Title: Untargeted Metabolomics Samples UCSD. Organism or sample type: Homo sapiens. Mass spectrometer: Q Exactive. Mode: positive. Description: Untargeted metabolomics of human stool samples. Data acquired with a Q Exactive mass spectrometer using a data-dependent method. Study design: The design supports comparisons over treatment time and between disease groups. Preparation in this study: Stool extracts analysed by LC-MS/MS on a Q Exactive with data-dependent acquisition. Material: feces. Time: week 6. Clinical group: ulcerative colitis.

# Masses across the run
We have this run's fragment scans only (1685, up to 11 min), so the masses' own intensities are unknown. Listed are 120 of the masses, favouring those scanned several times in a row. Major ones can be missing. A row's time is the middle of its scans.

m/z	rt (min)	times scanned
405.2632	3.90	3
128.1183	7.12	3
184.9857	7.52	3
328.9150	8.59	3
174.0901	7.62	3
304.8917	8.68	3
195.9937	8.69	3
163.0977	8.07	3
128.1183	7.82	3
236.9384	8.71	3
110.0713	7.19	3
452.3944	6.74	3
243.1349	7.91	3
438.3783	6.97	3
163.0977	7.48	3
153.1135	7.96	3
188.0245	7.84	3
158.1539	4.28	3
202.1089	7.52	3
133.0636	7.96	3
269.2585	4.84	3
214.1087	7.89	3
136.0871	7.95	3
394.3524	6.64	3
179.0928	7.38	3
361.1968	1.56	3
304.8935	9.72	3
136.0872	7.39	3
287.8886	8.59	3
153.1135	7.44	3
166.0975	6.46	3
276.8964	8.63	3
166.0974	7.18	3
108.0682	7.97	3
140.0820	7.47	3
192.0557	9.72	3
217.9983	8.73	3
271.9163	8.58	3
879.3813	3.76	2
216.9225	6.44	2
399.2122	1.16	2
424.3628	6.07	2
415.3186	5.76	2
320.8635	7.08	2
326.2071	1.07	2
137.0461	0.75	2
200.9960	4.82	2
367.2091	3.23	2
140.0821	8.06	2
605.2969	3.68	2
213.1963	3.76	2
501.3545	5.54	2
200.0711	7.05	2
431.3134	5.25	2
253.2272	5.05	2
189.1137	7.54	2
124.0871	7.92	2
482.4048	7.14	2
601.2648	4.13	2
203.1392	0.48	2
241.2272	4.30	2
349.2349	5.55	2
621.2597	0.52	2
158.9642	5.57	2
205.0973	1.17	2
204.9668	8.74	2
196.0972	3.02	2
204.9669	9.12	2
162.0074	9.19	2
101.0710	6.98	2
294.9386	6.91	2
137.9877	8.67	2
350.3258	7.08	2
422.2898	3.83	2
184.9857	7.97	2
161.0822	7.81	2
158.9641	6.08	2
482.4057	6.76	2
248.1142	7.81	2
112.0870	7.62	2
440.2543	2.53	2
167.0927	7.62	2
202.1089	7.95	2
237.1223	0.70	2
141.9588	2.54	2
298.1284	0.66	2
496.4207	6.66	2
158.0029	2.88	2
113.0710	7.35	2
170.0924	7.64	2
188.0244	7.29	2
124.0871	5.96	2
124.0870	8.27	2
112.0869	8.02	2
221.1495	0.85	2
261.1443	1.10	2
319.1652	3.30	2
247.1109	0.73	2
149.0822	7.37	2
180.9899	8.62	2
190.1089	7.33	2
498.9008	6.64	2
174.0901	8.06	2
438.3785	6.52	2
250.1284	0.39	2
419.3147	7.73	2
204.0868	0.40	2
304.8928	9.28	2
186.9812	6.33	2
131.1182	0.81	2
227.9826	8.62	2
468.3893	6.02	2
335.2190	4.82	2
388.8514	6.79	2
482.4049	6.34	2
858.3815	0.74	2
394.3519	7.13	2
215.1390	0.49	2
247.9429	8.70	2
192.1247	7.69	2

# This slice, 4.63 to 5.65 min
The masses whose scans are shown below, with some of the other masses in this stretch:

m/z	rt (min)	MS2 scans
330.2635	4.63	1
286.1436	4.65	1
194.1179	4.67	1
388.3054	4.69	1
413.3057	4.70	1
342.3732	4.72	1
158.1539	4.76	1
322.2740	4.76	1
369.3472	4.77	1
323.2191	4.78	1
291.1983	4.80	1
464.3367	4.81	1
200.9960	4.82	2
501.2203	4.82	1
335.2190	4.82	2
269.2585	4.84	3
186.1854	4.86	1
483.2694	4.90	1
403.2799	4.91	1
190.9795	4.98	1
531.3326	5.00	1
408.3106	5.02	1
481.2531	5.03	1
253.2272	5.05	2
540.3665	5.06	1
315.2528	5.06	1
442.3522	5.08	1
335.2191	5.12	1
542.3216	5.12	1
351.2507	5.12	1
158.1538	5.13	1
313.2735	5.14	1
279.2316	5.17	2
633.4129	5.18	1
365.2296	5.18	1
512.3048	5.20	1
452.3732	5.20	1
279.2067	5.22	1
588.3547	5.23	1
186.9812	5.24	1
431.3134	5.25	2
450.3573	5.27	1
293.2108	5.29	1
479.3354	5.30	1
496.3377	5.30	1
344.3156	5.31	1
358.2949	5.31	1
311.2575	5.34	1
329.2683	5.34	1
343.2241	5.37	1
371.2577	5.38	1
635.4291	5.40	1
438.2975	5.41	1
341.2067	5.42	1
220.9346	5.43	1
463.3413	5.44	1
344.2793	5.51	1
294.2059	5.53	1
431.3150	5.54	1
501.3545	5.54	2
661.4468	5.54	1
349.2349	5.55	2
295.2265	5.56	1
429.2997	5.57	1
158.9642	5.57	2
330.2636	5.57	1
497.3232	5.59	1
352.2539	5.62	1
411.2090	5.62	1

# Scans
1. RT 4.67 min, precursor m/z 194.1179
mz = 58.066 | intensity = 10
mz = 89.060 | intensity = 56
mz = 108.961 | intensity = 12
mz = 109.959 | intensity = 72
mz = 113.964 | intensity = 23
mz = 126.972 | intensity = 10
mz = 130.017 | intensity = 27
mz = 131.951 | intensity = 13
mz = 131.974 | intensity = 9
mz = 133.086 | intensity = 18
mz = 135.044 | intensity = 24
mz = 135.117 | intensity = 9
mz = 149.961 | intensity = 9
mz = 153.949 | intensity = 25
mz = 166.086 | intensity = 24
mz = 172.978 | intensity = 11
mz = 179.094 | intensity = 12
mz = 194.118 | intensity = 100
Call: Tentative composition C11H16NO2+. This spectrum alone may not be enough to confirm it.

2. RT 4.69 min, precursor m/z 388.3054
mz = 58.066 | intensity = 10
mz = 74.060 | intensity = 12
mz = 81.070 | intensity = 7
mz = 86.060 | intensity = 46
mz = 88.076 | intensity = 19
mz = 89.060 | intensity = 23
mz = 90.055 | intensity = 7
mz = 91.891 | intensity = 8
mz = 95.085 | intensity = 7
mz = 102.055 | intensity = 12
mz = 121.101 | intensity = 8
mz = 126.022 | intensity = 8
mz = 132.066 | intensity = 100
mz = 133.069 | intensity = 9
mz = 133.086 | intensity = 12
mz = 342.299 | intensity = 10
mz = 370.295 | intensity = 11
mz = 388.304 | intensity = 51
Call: C21H42NO5+; most likely C21H41NO5 as [M+H]+. No structure assigned.
Fragment ions:
  58.066: C3H8N+
  74.060: C3H8NO+
  81.070: C6H9+
  86.060: C4H8NO+
  88.076: C4H10NO+
  90.055: C3H8NO2+
  95.085: C7H11+
  102.055: C4H8NO2+
  121.101: C9H13+
  132.066: C5H10NO3+
  370.295: C21H40NO4+ (H2O lost)
  388.304: C21H42NO5+ (precursor)

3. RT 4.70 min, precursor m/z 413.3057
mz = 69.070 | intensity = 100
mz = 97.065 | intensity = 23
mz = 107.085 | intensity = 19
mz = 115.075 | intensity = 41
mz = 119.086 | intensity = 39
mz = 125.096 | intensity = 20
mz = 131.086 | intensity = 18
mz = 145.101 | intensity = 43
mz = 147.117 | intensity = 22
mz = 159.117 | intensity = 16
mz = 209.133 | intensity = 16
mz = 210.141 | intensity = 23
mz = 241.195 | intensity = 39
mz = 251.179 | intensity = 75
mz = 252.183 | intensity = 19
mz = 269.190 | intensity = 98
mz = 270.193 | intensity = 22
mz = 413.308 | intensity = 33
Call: Composition C27H41O3+; not identified further.
Fragment ions:
  69.070: C5H9+
  97.065: C6H9O+
  107.085: C8H11+
  115.075: C6H11O2+
  119.086: C9H11+
  125.096: C8H13O+
  131.086: C10H11+
  145.101: C11H13+
  147.117: C11H15+
  159.117: C12H15+
  209.133: C16H17+
  210.141: C16H18+•
  241.195: C18H25+
  251.179: C19H23+
  269.190: C19H25O+
  413.308: C27H41O3+ (precursor)

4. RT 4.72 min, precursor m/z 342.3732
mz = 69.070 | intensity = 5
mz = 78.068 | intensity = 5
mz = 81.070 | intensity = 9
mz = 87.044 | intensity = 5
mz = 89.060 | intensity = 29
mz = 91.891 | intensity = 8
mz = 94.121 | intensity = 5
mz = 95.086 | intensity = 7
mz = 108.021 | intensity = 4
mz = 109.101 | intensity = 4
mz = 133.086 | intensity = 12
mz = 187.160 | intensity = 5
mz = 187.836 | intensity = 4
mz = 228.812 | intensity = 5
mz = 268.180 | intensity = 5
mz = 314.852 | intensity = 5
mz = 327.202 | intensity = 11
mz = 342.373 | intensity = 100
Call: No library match. No confident formula. Low-mass fragments fit 133.086 C6H13O3+, 109.101 C8H13+, 95.086 C7H11+, 89.060 C4H9O2+, 87.044 C4H7O2+, 81.070 C6H9+, 69.070 C5H9+. Often a marker: 133.086 (polyethylene glycol unit), 89.060 (polyethylene glycol unit); isomers are possible.

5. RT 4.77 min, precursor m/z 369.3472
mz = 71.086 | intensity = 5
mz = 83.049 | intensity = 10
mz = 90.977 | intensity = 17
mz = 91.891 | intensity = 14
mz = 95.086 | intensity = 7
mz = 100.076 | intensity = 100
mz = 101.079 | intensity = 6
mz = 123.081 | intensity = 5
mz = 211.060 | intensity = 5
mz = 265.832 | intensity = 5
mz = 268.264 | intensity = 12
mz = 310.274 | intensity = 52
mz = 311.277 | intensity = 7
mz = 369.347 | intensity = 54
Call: Tentative composition C22H45N2O2+.
Chance of each structure for C22H45N2O2 [M]+:
  CCCCCCCCCCCCCC(=O)N(CCC[N+](C)(C)C)C(C)=O (in silico): 0.13
  not listed: 0.87
Fragment ions:
  71.086: C5H11+
  83.049: C5H7O+
  95.086: C7H11+
  100.076: C5H10NO+
  123.081: C8H11O+
  268.264: C17H34NO+
  310.274: C19H36NO2+ (C3H9N lost)
  369.347: C22H45N2O2+ (precursor)

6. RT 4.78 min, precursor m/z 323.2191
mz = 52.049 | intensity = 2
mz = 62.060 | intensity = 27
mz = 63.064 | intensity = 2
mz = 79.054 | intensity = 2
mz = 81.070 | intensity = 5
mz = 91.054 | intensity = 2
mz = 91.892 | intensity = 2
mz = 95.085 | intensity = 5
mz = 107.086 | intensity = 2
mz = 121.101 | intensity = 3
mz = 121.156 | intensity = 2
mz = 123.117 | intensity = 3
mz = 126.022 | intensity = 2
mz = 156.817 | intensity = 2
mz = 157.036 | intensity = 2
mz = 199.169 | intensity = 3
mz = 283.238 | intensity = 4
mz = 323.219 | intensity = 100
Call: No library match. No confident formula. Low-mass fragments fit 123.117 C9H15+, 121.101 C9H13+, 107.086 C8H11+, 95.085 C7H11+, 91.054 C7H7+, 81.070 C6H9+, 79.054 C6H7+, 62.060 C2H8NO+.

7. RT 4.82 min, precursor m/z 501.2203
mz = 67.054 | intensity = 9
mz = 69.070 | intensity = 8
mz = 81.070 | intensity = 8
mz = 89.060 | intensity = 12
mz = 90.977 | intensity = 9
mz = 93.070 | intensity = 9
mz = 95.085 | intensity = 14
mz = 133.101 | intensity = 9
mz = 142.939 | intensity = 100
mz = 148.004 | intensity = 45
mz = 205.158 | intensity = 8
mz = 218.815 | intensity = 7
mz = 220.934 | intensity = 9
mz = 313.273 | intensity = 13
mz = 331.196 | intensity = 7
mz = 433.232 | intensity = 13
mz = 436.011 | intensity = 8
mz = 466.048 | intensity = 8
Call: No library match. No confident formula. Low-mass fragments fit 133.101 C10H13+, 95.085 C7H11+, 93.070 C7H9+, 89.060 C4H9O2+, 81.070 C6H9+, 69.070 C5H9+, 67.054 C5H7+.

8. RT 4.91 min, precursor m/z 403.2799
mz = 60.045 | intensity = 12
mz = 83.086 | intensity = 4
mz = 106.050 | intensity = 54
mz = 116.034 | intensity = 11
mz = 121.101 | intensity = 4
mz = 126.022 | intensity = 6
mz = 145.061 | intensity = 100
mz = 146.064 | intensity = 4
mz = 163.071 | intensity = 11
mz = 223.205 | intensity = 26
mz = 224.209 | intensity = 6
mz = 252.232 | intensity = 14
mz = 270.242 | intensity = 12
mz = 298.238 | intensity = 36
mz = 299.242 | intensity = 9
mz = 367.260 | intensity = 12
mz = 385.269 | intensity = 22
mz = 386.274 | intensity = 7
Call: C20H39N2O6+; most likely C20H38N2O6 as [M+H]+. No structure assigned. Likely class: Carboxylic acids and derivatives.
Chance of each structure for C20H38N2O6 [M+H]+:
  CC(C)CCCCCCCCCC(O)CC(=O)NCC(=O)NC(CO)C(=O)O (in silico): 0.12
  CCCCCCCCCCCCC(O)CC(=O)NCC(=O)NC(CO)C(=O)O (in silico): 0.06
  not listed: 0.82
Fragment ions:
  60.045: C2H6NO+
  83.086: C6H11+
  106.050: C3H8NO3+
  116.034: C4H6NO3+
  121.101: C9H13+
  145.061: C5H9N2O3+
  163.071: C5H11N2O4+
  223.205: C15H27O+
  252.232: C16H30NO+
  270.242: C16H32NO2+
  298.238: C17H32NO3+
  367.260: C20H35N2O4+ (2 H2O lost)
  385.269: C20H37N2O5+ (H2O lost)

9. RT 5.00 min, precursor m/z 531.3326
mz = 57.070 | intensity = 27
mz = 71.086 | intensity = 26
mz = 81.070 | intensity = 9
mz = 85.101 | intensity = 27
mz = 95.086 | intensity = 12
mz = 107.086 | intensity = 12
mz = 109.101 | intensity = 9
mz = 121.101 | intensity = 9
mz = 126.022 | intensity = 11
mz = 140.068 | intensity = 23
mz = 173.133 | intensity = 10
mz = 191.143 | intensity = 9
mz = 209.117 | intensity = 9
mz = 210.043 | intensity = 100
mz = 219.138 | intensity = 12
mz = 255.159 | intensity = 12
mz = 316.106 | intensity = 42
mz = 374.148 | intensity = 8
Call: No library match. No confident formula. Low-mass fragments fit 173.133 C13H17+, 121.101 C9H13+, 109.101 C8H13+, 107.086 C8H11+, 95.086 C7H11+, 85.101 C6H13+, 81.070 C6H9+, 71.086 C5H11+, 57.070 C4H9+.

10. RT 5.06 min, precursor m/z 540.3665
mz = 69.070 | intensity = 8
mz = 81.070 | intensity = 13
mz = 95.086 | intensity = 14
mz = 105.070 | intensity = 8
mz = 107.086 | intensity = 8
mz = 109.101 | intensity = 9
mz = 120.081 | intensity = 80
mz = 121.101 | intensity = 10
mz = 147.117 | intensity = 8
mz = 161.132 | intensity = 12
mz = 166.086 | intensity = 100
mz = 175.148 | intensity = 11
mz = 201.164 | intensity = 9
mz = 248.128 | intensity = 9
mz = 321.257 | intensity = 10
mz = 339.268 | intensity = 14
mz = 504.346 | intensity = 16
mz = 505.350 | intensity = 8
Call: [M+H]+ of C33H49NO5. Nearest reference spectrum Phenylalanine conjugated chenodeoxycholic acid, CC(CCC(=O)NC(Cc1ccccc1)C(=O)O)C1CCC2C3C(O)CC4CC(O)CCC4(C)C3CCC12C; the fit is partial, so an isomer is as likely. The spectrum does not separate it from Phe-HDCA (CC(CCC(=O)NC(Cc1ccccc1)C(=O)O)C1CCC2C3CC(O)C4CC(O)CCC4(C)C3CCC12C). Belongs to Lipids and lipid-like molecules / Steroids and steroid derivatives.
Fragment ions:
  81.070: C6H9+
  95.086: C7H11+
  105.070: C8H9+
  107.086: C8H11+
  109.101: C8H13+
  120.081: C8H10N+
  121.101: C9H13+
  147.117: C11H15+
  161.132: C12H17+
  166.086: C9H12NO2+
  175.148: C13H19+
  201.164: C15H21+
  248.128: C14H18NO3+
  321.257: C24H33+
  339.268: C24H35O+
  504.346: C33H46NO3+ (2 H2O lost)

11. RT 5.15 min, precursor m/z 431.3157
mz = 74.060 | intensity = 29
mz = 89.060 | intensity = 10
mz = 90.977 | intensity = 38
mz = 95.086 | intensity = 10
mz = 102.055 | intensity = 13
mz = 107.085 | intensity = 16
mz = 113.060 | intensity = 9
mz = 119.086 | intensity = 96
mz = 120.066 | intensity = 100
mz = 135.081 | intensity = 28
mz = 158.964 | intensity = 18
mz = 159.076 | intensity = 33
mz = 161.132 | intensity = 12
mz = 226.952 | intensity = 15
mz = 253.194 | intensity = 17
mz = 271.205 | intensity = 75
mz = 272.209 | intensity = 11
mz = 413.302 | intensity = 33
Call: Tentative composition C27H43O4+.

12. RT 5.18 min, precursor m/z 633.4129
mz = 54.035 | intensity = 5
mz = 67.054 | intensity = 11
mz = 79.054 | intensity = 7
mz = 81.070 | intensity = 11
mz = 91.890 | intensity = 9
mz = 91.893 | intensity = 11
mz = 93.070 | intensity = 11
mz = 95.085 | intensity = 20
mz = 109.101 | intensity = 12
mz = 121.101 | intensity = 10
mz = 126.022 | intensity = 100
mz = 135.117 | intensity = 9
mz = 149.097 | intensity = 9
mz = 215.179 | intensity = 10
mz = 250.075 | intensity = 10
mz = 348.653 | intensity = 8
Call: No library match. No confident formula. Low-mass fragments fit 135.117 C10H15+, 121.101 C9H13+, 109.101 C8H13+, 95.085 C7H11+, 93.070 C7H9+, 81.070 C6H9+, 79.054 C6H7+, 67.054 C5H7+.

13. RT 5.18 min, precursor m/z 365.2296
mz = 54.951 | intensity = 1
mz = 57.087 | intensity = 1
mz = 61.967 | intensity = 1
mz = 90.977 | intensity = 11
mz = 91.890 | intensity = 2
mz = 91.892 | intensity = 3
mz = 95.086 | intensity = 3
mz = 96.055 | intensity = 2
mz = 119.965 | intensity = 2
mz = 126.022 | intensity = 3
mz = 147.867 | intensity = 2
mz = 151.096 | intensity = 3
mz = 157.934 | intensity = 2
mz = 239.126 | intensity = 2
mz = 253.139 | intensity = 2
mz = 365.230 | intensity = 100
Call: Composition C19H34NaO5+; not identified further. This ion alone may not settle the call.

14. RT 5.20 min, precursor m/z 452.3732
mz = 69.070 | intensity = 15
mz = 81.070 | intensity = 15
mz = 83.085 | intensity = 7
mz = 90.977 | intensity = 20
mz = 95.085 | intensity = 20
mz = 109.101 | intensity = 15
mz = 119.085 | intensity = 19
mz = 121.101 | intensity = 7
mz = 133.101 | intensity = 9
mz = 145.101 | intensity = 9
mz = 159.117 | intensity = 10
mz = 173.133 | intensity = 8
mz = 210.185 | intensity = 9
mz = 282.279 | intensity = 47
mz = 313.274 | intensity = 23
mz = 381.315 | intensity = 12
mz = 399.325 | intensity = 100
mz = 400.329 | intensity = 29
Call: Composition C27H50NO4+; not identified further. Likely class: Steroids and steroid derivatives.
Fragment ions:
  69.070: C5H9+
  81.070: C6H9+
  83.085: C6H11+
  95.085: C7H11+
  109.101: C8H13+
  119.085: C9H11+
  121.101: C9H13+
  133.101: C10H13+
  145.101: C11H13+
  159.117: C12H15+
  173.133: C13H17+
  210.185: C13H24NO+
  282.279: C18H36NO+
  313.274: C19H37O3+
  381.315: C27H41O+
  399.325: C27H43O2+ (2 H2O + NH3 lost)

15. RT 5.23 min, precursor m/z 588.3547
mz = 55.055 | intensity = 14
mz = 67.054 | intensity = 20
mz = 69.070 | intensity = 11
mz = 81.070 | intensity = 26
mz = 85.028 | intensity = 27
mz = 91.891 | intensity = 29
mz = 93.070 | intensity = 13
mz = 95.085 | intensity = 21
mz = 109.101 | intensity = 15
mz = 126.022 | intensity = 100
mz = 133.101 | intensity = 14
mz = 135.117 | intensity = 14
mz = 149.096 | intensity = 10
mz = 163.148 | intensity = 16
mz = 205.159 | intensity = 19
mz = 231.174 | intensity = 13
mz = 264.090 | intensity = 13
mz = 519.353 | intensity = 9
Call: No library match. No confident formula. Low-mass fragments fit 163.148 C12H19+, 149.096 C10H13O+, 135.117 C10H15+, 133.101 C10H13+, 109.101 C8H13+, 95.085 C7H11+, 93.070 C7H9+, 85.028 C4H5O2+, 81.070 C6H9+, 69.070 C5H9+, 67.054 C5H7+, 55.055 C4H7+.

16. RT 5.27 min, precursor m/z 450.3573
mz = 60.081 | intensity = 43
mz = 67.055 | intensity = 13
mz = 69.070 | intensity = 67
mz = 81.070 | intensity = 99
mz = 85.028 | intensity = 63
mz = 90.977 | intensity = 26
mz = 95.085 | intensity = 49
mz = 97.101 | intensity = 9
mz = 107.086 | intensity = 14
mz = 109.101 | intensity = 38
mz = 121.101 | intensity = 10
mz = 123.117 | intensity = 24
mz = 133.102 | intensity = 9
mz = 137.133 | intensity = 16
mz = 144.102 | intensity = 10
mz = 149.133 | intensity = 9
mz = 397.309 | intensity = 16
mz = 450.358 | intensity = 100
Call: Composition C27H48NO4+; not identified further.
Fragment ions:
  60.081: C3H10N+
  67.055: C5H7+
  69.070: C5H9+
  81.070: C6H9+
  85.028: C4H5O2+
  95.085: C7H11+
  97.101: C7H13+
  107.086: C8H11+
  109.101: C8H13+
  121.101: C9H13+
  123.117: C9H15+
  133.102: C10H13+
  137.133: C10H17+
  144.102: C7H14NO2+
  149.133: C11H17+
  397.309: C27H41O2+ (2 H2O + NH3 lost)
  450.358: C27H48NO4+ (precursor)

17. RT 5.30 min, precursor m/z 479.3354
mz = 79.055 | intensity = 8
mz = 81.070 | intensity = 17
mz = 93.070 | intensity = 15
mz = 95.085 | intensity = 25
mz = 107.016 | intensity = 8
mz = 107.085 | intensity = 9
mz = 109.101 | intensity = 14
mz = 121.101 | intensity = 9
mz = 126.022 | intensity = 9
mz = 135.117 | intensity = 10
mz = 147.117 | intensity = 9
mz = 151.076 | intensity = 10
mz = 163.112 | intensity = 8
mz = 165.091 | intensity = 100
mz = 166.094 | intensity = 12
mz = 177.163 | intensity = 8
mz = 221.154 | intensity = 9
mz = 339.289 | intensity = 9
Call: C28H47O6+; most likely C28H46O6 as [M+H]+. No structure assigned.
Fragment ions:
  79.055: C6H7+
  81.070: C6H9+
  93.070: C7H9+
  95.085: C7H11+
  107.085: C8H11+
  109.101: C8H13+
  121.101: C9H13+
  135.117: C10H15+
  147.117: C11H15+
  151.076: C9H11O2+
  163.112: C11H15O+
  165.091: C10H13O2+
  177.163: C13H21+
  221.154: C14H21O2+
  339.289: C21H39O3+

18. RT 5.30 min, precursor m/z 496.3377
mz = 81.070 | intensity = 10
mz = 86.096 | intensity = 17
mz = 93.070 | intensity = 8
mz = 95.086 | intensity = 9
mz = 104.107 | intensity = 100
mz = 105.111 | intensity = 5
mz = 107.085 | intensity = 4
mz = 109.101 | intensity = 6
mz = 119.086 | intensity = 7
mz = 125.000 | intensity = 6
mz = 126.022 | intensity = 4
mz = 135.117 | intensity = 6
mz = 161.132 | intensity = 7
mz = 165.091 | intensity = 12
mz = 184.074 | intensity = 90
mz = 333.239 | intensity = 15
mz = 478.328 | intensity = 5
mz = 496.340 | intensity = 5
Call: Composition C24H51NO7P+; not identified further.
Fragment ions:
  81.070: C6H9+
  86.096: C5H12N+
  93.070: C7H9+
  95.086: C7H11+
  104.107: C5H14NO+
  107.085: C8H11+
  109.101: C8H13+
  119.086: C9H11+
  125.000: C2H6O4P+
  135.117: C10H15+
  161.132: C12H17+
  165.091: C10H13O2+
  184.074: C5H15NO4P+
  478.328: C24H49NO6P+ (H2O lost)
  496.340: C24H51NO7P+ (precursor)

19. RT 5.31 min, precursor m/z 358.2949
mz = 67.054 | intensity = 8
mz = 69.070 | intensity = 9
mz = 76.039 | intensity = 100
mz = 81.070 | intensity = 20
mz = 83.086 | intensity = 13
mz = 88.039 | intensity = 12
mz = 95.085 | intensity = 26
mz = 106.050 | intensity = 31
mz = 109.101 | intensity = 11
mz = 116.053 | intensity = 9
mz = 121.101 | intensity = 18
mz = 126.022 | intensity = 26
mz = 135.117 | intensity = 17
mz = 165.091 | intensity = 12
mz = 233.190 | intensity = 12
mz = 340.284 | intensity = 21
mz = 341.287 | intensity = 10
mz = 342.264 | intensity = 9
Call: Composition C20H40NO4+; not identified further. Likely class: Carboxylic acids and derivatives.
Fragment ions:
  67.054: C5H7+
  69.070: C5H9+
  76.039: C2H6NO2+
  81.070: C6H9+
  83.086: C6H11+
  88.039: C3H6NO2+
  95.085: C7H11+
  106.050: C3H8NO3+
  109.101: C8H13+
  121.101: C9H13+
  135.117: C10H15+
  165.091: C10H13O2+
  340.284: C20H38NO3+ (H2O lost)
  342.264: C19H36NO4+ (CH4 lost)

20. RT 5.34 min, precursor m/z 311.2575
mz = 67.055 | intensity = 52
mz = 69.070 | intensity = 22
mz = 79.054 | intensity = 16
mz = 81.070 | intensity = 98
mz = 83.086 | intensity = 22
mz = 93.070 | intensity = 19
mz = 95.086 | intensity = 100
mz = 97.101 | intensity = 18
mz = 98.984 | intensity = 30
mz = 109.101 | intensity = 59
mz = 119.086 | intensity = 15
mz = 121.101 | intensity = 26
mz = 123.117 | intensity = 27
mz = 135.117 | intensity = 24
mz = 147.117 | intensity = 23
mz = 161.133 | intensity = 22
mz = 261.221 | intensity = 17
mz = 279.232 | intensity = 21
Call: Composition C19H35O3+; not identified further.
Fragment ions:
  67.055: C5H7+
  69.070: C5H9+
  79.054: C6H7+
  81.070: C6H9+
  83.086: C6H11+
  93.070: C7H9+
  95.086: C7H11+
  97.101: C7H13+
  109.101: C8H13+
  119.086: C9H11+
  121.101: C9H13+
  123.117: C9H15+
  135.117: C10H15+
  147.117: C11H15+
  161.133: C12H17+
  261.221: C18H29O+
  279.232: C18H31O2+ (CH4O lost)

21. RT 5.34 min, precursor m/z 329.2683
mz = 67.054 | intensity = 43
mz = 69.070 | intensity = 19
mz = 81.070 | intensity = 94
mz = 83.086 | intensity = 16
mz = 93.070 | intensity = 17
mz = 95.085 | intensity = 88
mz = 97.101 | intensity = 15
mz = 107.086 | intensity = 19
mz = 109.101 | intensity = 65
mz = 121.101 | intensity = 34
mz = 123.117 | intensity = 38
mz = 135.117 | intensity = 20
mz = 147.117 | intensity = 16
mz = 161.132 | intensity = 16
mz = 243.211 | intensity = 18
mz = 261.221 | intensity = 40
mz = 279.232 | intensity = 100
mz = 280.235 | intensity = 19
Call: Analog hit: FA 18:1;O methyl ester | [M+H-H2O]+ | delta +34.0055 | +H2O2. Ion formula C19H37O4+. The link is tentative.
Fragment ions:
  67.054: C5H7+
  69.070: C5H9+
  81.070: C6H9+
  83.086: C6H11+
  93.070: C7H9+
  95.085: C7H11+
  97.101: C7H13+
  107.086: C8H11+
  109.101: C8H13+
  121.101: C9H13+
  123.117: C9H15+
  135.117: C10H15+
  147.117: C11H15+
  161.132: C12H17+
  279.232: C18H31O2+

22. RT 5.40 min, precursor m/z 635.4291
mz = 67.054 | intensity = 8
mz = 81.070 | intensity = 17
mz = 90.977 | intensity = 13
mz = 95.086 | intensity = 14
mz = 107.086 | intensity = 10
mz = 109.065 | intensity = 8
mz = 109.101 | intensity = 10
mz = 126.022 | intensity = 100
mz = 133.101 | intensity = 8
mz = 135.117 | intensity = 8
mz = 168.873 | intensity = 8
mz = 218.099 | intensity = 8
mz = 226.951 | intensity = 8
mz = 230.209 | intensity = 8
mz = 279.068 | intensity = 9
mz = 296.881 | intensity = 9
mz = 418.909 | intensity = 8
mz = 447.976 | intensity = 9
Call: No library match. No confident formula. Low-mass fragments fit 135.117 C10H15+, 133.101 C10H13+, 109.101 C8H13+, 109.065 C7H9O+, 107.086 C8H11+, 95.086 C7H11+, 81.070 C6H9+, 67.054 C5H7+.

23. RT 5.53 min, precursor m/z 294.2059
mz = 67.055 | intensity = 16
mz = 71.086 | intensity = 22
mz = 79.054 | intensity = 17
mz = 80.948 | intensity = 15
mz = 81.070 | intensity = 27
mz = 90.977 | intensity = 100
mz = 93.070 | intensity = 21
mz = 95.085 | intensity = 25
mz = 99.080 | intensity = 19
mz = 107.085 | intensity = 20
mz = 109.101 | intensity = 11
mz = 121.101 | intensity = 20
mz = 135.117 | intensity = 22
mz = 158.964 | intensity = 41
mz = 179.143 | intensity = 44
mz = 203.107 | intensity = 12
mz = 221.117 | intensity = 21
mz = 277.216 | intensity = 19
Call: C17H28NO3+; most likely C17H24O3 as [M+NH4]+. No structure assigned.
Fragment ions:
  67.055: C5H7+
  71.086: C5H11+
  79.054: C6H7+
  81.070: C6H9+
  93.070: C7H9+
  95.085: C7H11+
  99.080: C6H11O+
  107.085: C8H11+
  109.101: C8H13+
  121.101: C9H13+
  135.117: C10H15+
  179.143: C12H19O+
  221.117: C13H17O3+ (C4H11N lost)

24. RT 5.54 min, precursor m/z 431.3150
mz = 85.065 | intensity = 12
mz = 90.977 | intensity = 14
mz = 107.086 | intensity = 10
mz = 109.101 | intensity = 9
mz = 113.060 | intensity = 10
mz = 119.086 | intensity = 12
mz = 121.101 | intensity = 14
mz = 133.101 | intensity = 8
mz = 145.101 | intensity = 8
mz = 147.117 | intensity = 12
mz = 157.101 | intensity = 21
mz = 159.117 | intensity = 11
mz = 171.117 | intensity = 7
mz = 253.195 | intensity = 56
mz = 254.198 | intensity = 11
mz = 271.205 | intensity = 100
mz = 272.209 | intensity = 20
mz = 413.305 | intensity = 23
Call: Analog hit: diosgenin | CC1CCC2(OC1)OC1CC3C4CC=C5CC(O)CCC5(C)C4CCC3(C)C1C2C | [M+H]+ | delta +15.9949 | +O. That gives C27H42O4 ([M+H]+). Probably an extra oxygen (hydroxylated or oxidized form); the site is not known. The scaffold is a hypothesis.
Fragment ions:
  107.086: C8H11+
  109.101: C8H13+
  119.086: C9H11+
  121.101: C9H13+
  133.101: C10H13+
  145.101: C11H13+
  147.117: C11H15+
  157.101: C12H13+
  159.117: C12H15+
  171.117: C13H15+
  253.195: C19H25+
  271.205: C19H27O+

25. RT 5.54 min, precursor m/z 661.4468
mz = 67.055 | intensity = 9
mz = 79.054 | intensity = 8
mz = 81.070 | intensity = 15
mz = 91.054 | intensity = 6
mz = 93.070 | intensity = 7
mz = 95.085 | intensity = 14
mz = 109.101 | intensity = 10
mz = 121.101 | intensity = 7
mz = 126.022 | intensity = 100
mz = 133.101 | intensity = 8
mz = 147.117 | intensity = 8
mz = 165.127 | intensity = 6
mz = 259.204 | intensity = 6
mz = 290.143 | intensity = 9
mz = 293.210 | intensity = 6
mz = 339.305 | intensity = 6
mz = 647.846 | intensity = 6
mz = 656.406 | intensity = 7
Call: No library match. No confident formula. Low-mass fragments fit 165.127 C11H17O+, 147.117 C11H15+, 133.101 C10H13+, 121.101 C9H13+, 109.101 C8H13+, 95.085 C7H11+, 93.070 C7H9+, 91.054 C7H7+, 81.070 C6H9+, 79.054 C6H7+, 67.055 C5H7+.

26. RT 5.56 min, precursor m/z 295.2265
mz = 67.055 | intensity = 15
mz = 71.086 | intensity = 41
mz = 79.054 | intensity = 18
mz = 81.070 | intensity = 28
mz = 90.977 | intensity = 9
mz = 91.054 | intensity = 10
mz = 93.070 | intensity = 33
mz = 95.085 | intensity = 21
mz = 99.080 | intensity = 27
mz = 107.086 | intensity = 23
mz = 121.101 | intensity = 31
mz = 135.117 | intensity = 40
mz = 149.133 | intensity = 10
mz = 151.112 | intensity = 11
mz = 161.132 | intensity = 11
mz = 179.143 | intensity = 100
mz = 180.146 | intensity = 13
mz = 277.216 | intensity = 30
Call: Lipid FA 18:3;O (C18H30O3, [M+H]+), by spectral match. (fatty acid).
Fragment ions:
  67.055: C5H7+
  71.086: C5H11+
  79.054: C6H7+
  81.070: C6H9+
  91.054: C7H7+
  93.070: C7H9+
  95.085: C7H11+
  99.080: C6H11O+
  107.086: C8H11+
  121.101: C9H13+
  135.117: C10H15+
  149.133: C11H17+
  151.112: C10H15O+
  161.132: C12H17+
  179.143: C12H19O+
  277.216: C18H29O2+ (H2O lost)

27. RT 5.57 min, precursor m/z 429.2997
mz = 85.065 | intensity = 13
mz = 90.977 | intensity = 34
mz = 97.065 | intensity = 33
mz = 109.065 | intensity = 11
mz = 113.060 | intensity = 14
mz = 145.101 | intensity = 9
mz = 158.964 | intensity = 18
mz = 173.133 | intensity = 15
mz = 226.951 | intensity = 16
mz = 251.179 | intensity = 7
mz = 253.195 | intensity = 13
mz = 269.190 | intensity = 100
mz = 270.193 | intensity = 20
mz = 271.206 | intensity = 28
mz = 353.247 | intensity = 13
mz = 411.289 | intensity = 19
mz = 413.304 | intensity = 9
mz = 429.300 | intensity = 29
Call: C27H41O4+; most likely C27H40O4 as [M+H]+. No structure assigned.
Chance of each structure for C27H40O4 [M+H]+:
  CC1C2C(CC3C4CC=C5CC(=O)CCC5(C)C4CCC32C)OC12CCC(C)(O)CO2: 0.05
  CC1C2C(CC3C4CCC5=CC(=O)CCC5(C)C4CCC32C)OC12CCC(C)(CO)O2 (in silico): 0.05
  not listed: 0.90
Fragment ions:
  85.065: C5H9O+
  97.065: C6H9O+
  109.065: C7H9O+
  113.060: C6H9O2+
  145.101: C11H13+
  173.133: C13H17+
  251.179: C19H23+
  253.195: C19H25+
  269.190: C19H25O+
  271.206: C19H27O+
  353.247: C24H33O2+ (C3H8O2 lost)
  411.289: C27H39O3+ (H2O lost)
  429.300: C27H41O4+ (precursor)

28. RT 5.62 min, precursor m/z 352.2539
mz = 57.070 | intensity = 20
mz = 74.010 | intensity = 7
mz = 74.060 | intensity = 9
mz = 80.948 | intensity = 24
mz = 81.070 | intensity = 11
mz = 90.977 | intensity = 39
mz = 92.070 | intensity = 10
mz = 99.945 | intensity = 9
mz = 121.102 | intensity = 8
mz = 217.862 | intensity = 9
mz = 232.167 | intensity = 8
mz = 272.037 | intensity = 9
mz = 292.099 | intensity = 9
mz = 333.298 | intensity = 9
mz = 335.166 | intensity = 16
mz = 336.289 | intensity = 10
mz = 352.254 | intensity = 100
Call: Tentative composition C19H36NaO4+. What was isolated is the M+1 isotope of that ion.

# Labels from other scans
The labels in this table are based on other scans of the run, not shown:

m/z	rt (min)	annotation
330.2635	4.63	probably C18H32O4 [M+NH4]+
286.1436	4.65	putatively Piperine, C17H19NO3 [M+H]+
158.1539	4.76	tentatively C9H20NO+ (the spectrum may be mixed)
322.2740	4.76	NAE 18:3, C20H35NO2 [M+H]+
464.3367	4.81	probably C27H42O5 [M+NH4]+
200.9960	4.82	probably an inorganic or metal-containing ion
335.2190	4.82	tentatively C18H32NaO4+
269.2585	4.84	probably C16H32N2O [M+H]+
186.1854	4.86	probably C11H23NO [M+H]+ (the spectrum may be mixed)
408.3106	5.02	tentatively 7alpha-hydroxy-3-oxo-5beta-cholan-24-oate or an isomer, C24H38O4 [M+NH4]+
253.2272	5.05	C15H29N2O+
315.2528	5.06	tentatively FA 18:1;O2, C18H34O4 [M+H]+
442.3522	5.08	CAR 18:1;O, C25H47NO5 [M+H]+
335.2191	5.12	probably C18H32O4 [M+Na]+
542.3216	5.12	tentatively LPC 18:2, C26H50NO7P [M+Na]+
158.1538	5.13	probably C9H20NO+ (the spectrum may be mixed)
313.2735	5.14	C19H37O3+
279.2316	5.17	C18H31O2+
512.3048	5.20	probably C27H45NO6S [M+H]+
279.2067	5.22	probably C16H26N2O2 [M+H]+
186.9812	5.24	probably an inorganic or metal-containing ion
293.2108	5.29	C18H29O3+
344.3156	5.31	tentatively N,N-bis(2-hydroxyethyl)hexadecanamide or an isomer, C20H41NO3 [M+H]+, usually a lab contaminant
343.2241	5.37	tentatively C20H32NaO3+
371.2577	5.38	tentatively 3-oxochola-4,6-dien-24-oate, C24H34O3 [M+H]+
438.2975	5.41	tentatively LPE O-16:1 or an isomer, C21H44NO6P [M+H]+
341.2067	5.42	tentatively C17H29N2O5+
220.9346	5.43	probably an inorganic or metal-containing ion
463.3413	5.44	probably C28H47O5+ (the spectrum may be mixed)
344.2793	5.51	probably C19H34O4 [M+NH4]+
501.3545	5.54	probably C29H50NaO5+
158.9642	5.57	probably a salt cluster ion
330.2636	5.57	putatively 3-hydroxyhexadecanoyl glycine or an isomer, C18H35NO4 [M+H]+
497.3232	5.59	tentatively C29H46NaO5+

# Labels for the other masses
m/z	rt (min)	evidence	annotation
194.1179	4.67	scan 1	tentatively C11H16NO2+
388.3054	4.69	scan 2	probably C21H41NO5 [M+H]+
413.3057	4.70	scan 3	C27H41O3+
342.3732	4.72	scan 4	no label
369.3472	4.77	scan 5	tentatively C22H45N2O2+
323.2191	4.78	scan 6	no label
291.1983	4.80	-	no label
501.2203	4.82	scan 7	no label
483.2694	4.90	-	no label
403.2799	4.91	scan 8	probably C20H38N2O6 [M+H]+
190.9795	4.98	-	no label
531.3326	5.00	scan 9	no label
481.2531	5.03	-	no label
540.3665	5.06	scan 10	tentatively Phenylalanine conjugated chenodeoxycholic acid or an isomer, C33H49NO5 [M+H]+
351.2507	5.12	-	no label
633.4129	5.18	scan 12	no label
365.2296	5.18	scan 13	probably C19H34NaO5+
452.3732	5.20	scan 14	C27H50NO4+
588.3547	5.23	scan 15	no label
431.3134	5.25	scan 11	tentatively C27H43O4+
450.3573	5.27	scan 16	C27H48NO4+
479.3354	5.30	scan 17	probably C28H46O6 [M+H]+
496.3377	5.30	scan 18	C24H51NO7P+
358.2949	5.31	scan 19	C20H40NO4+
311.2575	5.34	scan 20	C19H35O3+
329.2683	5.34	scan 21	C19H37O4+
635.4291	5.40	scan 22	no label
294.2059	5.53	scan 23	probably C17H24O3 [M+NH4]+
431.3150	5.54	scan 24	probably C27H42O4 [M+H]+
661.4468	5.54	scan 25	no label
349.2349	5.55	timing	probably [M+Na]+ of the molecule that gives 344.2793 (C19H34O4)
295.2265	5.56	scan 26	putatively FA 18:3;O, C18H30O3 [M+H]+
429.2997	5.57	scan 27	probably C27H40O4 [M+H]+
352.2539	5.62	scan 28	perhaps an isotope peak of C19H36NaO4+
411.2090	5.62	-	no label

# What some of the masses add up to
- At 5.51 min, 2 masses probably come from one molecule, C19H34O4: 344.2793 [M+NH4]+ and 349.2349 [M+Na]+.